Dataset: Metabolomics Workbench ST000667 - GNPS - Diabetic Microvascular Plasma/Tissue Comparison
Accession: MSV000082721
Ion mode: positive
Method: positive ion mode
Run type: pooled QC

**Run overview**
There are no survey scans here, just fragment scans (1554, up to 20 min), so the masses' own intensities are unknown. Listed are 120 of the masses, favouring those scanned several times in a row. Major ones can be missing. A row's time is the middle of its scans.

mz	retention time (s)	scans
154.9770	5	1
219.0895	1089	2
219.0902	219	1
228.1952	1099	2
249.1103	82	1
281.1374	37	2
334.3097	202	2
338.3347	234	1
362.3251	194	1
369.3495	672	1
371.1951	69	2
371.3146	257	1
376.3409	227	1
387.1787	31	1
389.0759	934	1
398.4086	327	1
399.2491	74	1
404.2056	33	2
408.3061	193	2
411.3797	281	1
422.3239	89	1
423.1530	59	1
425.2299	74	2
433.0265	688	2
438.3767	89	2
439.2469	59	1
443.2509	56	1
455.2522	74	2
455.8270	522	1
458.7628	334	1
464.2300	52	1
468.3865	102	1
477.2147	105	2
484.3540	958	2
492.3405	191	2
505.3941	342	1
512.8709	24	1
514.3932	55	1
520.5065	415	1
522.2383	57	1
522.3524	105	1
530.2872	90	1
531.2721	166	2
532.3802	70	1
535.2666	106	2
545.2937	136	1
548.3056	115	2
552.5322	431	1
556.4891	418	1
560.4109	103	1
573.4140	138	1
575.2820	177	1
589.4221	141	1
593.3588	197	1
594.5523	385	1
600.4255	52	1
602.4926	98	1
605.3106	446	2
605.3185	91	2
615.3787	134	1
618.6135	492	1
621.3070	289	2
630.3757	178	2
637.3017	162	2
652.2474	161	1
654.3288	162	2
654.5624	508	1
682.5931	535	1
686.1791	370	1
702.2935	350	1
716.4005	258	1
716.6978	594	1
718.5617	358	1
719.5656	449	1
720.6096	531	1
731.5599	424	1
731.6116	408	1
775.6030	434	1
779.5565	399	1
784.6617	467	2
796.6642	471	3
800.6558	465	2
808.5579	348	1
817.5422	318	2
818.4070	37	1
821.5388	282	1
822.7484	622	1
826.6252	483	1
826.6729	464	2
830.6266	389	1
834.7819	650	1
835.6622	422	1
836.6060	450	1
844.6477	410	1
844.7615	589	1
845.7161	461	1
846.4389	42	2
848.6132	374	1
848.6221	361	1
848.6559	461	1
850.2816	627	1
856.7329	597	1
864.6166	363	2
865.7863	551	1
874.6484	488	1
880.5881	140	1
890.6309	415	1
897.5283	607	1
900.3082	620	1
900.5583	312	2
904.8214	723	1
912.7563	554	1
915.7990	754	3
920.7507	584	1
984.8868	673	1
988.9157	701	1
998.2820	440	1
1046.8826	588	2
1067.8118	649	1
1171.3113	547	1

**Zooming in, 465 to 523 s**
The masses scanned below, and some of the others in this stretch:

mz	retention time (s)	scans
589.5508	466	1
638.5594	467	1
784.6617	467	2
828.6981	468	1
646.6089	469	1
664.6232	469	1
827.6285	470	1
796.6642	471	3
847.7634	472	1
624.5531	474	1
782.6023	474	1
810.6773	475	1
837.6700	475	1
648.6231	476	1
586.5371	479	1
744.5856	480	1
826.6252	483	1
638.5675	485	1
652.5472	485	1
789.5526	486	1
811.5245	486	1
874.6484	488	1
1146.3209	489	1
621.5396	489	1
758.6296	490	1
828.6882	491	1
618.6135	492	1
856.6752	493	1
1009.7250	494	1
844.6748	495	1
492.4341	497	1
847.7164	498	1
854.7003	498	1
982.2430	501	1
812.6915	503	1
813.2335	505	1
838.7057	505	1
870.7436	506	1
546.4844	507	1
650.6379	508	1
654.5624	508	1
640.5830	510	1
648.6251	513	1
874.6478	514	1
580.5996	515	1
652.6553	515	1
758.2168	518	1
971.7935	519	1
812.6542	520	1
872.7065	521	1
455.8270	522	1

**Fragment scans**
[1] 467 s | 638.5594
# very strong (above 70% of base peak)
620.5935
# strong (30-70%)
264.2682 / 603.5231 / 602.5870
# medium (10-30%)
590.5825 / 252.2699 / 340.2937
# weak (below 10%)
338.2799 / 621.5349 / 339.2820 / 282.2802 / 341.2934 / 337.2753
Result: Ion formula probably C39H74NO5+. What was isolated is the M+2 isotope of that ion.

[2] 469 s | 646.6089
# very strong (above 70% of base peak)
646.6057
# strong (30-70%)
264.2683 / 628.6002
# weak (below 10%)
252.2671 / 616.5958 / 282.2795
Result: The fragments point to ceramide: Cer 18:1;O2/24:2, C42H79NO3, [M+H]+.
Annotated peaks: 252.2671 C17H34N+; 264.2683 C18H34N+; 282.2795 C18H36NO+; 628.6002 C42H78NO2+; 646.6057 C42H80NO3+ (precursor)

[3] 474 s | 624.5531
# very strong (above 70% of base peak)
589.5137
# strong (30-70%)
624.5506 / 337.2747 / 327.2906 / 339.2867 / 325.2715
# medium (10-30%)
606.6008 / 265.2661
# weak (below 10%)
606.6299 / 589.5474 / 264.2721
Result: diacylglycerol; DG 35:2; C38H70O5; [M+NH4]+. Only the total of carbons and double bonds is known.
Annotated peaks: 325.2715 C20H37O3+; 327.2906 C20H39O3+; 337.2747 C21H37O3+; 624.5506 C38H74NO5+ (precursor)

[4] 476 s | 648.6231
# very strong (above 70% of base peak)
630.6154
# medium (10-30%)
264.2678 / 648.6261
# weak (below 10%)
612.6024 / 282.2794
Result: C42H82NO3+; most likely C42H81NO3 as [M+H]+. No structure assigned. Likely class: Sphingolipids.
Annotated peaks: 264.2678 C18H34N+; 282.2794 C18H36NO+; 630.6154 C42H80NO2+; 648.6261 C42H82NO3+ (precursor)

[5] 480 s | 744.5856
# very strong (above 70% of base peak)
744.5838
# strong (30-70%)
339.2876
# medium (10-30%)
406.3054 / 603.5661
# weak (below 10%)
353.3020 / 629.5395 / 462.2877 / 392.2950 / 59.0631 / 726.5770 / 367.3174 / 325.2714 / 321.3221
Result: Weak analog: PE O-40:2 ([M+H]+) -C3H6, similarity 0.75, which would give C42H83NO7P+.

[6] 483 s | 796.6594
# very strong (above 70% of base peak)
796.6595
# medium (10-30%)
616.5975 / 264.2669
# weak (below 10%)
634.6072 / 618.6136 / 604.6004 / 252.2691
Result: hexosylceramide; HexCer 18:1;O2/23:1; C47H89NO8; [M+H]+.
Annotated peaks: 252.2691 C17H34N+; 264.2669 C18H34N+; 604.6004 C40H78NO2+; 616.5975 C45H76+•; 634.6072 C45H78O+•; 796.6595 C47H90NO8+ (precursor)

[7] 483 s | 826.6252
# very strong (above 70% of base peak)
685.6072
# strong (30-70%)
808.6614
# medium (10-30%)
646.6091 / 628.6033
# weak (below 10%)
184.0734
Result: Lipid: PE 42:3 (C47H88NO8P, [M+H]+).
Annotated peaks: 628.6033 C42H78NO2+; 646.6091 C42H80NO3+

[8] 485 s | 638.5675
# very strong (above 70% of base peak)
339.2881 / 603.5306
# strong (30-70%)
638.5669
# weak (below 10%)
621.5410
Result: C39H76NO5+; most likely C39H72O5 as [M+NH4]+. No structure assigned. Likely class: Glycerolipids.
Annotated peaks: 339.2881 C21H39O3+; 603.5306 C39H71O4+; 621.5410 C39H73O5+; 638.5669 C39H76NO5+ (precursor)

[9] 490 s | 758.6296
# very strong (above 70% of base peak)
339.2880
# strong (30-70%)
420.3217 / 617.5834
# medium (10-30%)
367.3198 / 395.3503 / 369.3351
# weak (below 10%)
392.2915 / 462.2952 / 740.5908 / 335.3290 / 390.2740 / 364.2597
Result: Tentative formulas, best first: C47H84NO6+, score 0.12.

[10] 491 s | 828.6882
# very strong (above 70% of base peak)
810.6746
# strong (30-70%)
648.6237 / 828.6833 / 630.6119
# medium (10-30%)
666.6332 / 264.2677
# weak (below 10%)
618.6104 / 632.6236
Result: The ion is C48H94NO9+. Likely class: Sphingolipids.
Annotated peaks: 264.2677 C18H34N+; 630.6119 C46H78+•; 648.6237 C46H80O+•; 666.6332 C46H82O2+•; 828.6833 C48H94NO9+ (precursor)

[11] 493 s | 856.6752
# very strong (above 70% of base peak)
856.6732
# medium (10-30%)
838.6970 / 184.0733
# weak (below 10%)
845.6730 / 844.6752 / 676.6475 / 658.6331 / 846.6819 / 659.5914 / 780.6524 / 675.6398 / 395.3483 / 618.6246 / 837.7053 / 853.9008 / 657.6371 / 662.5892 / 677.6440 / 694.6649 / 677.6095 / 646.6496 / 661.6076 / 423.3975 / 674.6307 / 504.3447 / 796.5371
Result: Formula only (level 4): ion C49H95NO8P+; adduct uncertain.
Annotated peaks: 184.0733 C5H15NO4P+; 423.3975 C31H51+; 504.3447 C26H51NO6P+; 646.6496 C43H84NO2+; 657.6371 C41H85O5+; 658.6331 C40H84NO5+; 677.6095 C43H81O5+; 677.6440 C44H85O4+; 856.6732 C49H95NO8P+ (precursor)

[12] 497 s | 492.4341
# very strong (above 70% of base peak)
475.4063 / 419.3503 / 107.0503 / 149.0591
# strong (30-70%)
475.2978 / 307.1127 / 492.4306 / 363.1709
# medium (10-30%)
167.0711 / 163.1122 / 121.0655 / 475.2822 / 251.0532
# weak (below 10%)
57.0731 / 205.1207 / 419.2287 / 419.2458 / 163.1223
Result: By mass alone: 167.0711 C9H11O3+, 163.1122 C11H15O+, 121.0655 C8H9O+.

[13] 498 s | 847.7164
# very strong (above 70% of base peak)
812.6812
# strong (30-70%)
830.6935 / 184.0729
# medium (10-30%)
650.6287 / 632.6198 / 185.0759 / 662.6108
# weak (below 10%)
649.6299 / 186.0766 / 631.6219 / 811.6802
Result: Precursor loses NH3 to 830.6935, H2O + NH3 to 812.6812.

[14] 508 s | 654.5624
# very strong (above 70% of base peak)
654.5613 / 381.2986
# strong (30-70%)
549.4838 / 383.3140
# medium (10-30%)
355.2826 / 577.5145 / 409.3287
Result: [M+NH4]+ of TG 36:1, C39H72O6 (rule-based lipid annotation).
Annotated peaks: 355.2826 C21H39O4+; 381.2986 C23H41O4+; 383.3140 C23H43O4+; 409.3287 C25H45O4+; 549.4838 C35H65O4+; 654.5613 C39H76NO6+ (precursor)

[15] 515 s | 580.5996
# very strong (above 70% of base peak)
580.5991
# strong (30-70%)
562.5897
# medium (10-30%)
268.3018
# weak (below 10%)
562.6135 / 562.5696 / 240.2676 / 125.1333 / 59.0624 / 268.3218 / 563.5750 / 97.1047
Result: C38H78NO2+; most likely C38H77NO2 as [M+H]+. No structure assigned.
Annotated peaks: 125.1333 C9H17+; 240.2676 C16H34N+; 562.5897 C38H76NO+; 580.5991 C38H78NO2+ (precursor)
Structure candidates for C38H77NO2 [M+H]+, most likely first: N-(1-hydroxyoctadecan-2-yl)icosanamide, CCCCCCCCCCCCCCCCCCCC(=O)NC(CO)CCCCCCCCCCCCCCCC 46%; N-[(2S,3R)-3-hydroxyoctadecan-2-yl]icosanamide, CCCCCCCCCCCCCCCCCCCC(=O)NC(C)C(O)CCCCCCCCCCCCCCC 9%; other 45%

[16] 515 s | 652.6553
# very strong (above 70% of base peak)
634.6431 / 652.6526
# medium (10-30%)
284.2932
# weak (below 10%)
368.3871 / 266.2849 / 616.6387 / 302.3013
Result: Formula C42H85NO3 ([M+H]+), rings plus double bonds: 1. No structure assigned.
Annotated peaks: 266.2849 C18H36N+; 284.2932 C18H38NO+; 368.3871 C24H50NO+; 616.6387 C42H82NO+; 652.6526 C42H86NO3+ (precursor)

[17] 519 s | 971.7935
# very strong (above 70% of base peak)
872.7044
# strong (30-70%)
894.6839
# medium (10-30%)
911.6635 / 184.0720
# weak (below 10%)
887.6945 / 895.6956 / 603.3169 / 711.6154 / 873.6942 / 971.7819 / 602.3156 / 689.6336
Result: Ion formula probably C59H107N2O8+. This ion alone may not settle the call.
Annotated peaks: 689.6336 C47H81N2O+; 873.6942 C52H93N2O8+

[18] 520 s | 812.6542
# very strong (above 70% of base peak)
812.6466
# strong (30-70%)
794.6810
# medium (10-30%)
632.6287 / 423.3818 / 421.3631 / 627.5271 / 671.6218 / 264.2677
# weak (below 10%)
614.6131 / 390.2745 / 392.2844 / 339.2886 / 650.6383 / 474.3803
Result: The ion is C47H91NO7P+. Likely class: Glycerophospholipids.
Annotated peaks: 264.2677 C18H34N+; 339.2886 C21H39O3+; 390.2745 C20H41NO4P+; 423.3818 C27H51O3+; 812.6466 C47H91NO7P+ (precursor)

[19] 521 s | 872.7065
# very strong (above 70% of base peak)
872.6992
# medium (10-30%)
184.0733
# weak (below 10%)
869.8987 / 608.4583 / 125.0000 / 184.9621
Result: PC 42:1, C50H98NO8P, [M+H]+; phosphatidylcholine by its class-specific fragments.
Annotated peaks: 125.0000 C2H6O4P+; 184.0733 C5H15NO4P+; 872.6992 C50H99NO8P+ (precursor)

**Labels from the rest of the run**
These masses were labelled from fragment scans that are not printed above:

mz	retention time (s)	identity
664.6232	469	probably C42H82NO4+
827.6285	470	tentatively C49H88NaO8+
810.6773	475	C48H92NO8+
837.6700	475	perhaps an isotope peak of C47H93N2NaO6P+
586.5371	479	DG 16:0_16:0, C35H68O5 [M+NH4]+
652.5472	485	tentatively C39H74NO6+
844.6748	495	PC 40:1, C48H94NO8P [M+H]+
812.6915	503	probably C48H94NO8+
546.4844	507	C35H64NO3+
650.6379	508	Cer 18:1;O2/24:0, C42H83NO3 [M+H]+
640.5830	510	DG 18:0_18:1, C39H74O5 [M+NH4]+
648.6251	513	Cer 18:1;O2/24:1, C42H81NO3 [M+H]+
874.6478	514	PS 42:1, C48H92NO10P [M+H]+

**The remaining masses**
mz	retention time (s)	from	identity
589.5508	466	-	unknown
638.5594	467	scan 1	perhaps an isotope peak of C39H74NO5+
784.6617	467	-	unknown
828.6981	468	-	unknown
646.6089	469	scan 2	Cer 18:1;O2/24:2, C42H79NO3 [M+H]+
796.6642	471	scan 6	HexCer 18:1;O2/23:1, C47H89NO8 [M+H]+
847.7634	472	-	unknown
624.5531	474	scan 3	DG 35:2, C38H70O5 [M+NH4]+
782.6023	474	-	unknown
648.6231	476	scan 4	probably C42H81NO3 [M+H]+
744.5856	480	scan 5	unknown
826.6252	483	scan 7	PE 42:3, C47H88NO8P [M+H]+
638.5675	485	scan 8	probably C39H72O5 [M+NH4]+
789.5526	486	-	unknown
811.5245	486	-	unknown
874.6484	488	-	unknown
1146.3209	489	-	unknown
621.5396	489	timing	probably [M+H]+ of the molecule that gives 638.5675 (C39H72O5)
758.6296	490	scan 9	unknown
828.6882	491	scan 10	C48H94NO9+
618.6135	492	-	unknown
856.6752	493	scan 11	C49H95NO8P+
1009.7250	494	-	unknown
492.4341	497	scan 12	unknown
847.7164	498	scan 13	unknown
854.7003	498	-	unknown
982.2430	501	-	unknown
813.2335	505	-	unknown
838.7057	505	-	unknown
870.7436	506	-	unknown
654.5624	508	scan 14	TG 36:1, C39H72O6 [M+NH4]+
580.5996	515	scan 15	probably C38H77NO2 [M+H]+
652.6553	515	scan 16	probably C42H85NO3 [M+H]+
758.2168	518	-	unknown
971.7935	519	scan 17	tentatively C59H107N2O8+
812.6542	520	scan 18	C47H91NO7P+
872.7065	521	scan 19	PC 42:1, C50H98NO8P [M+H]+
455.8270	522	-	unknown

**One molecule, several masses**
- At 485 s, 2 masses probably come from one molecule, C39H72O5: 638.5675 [M+NH4]+ and 621.5396 [M+H]+.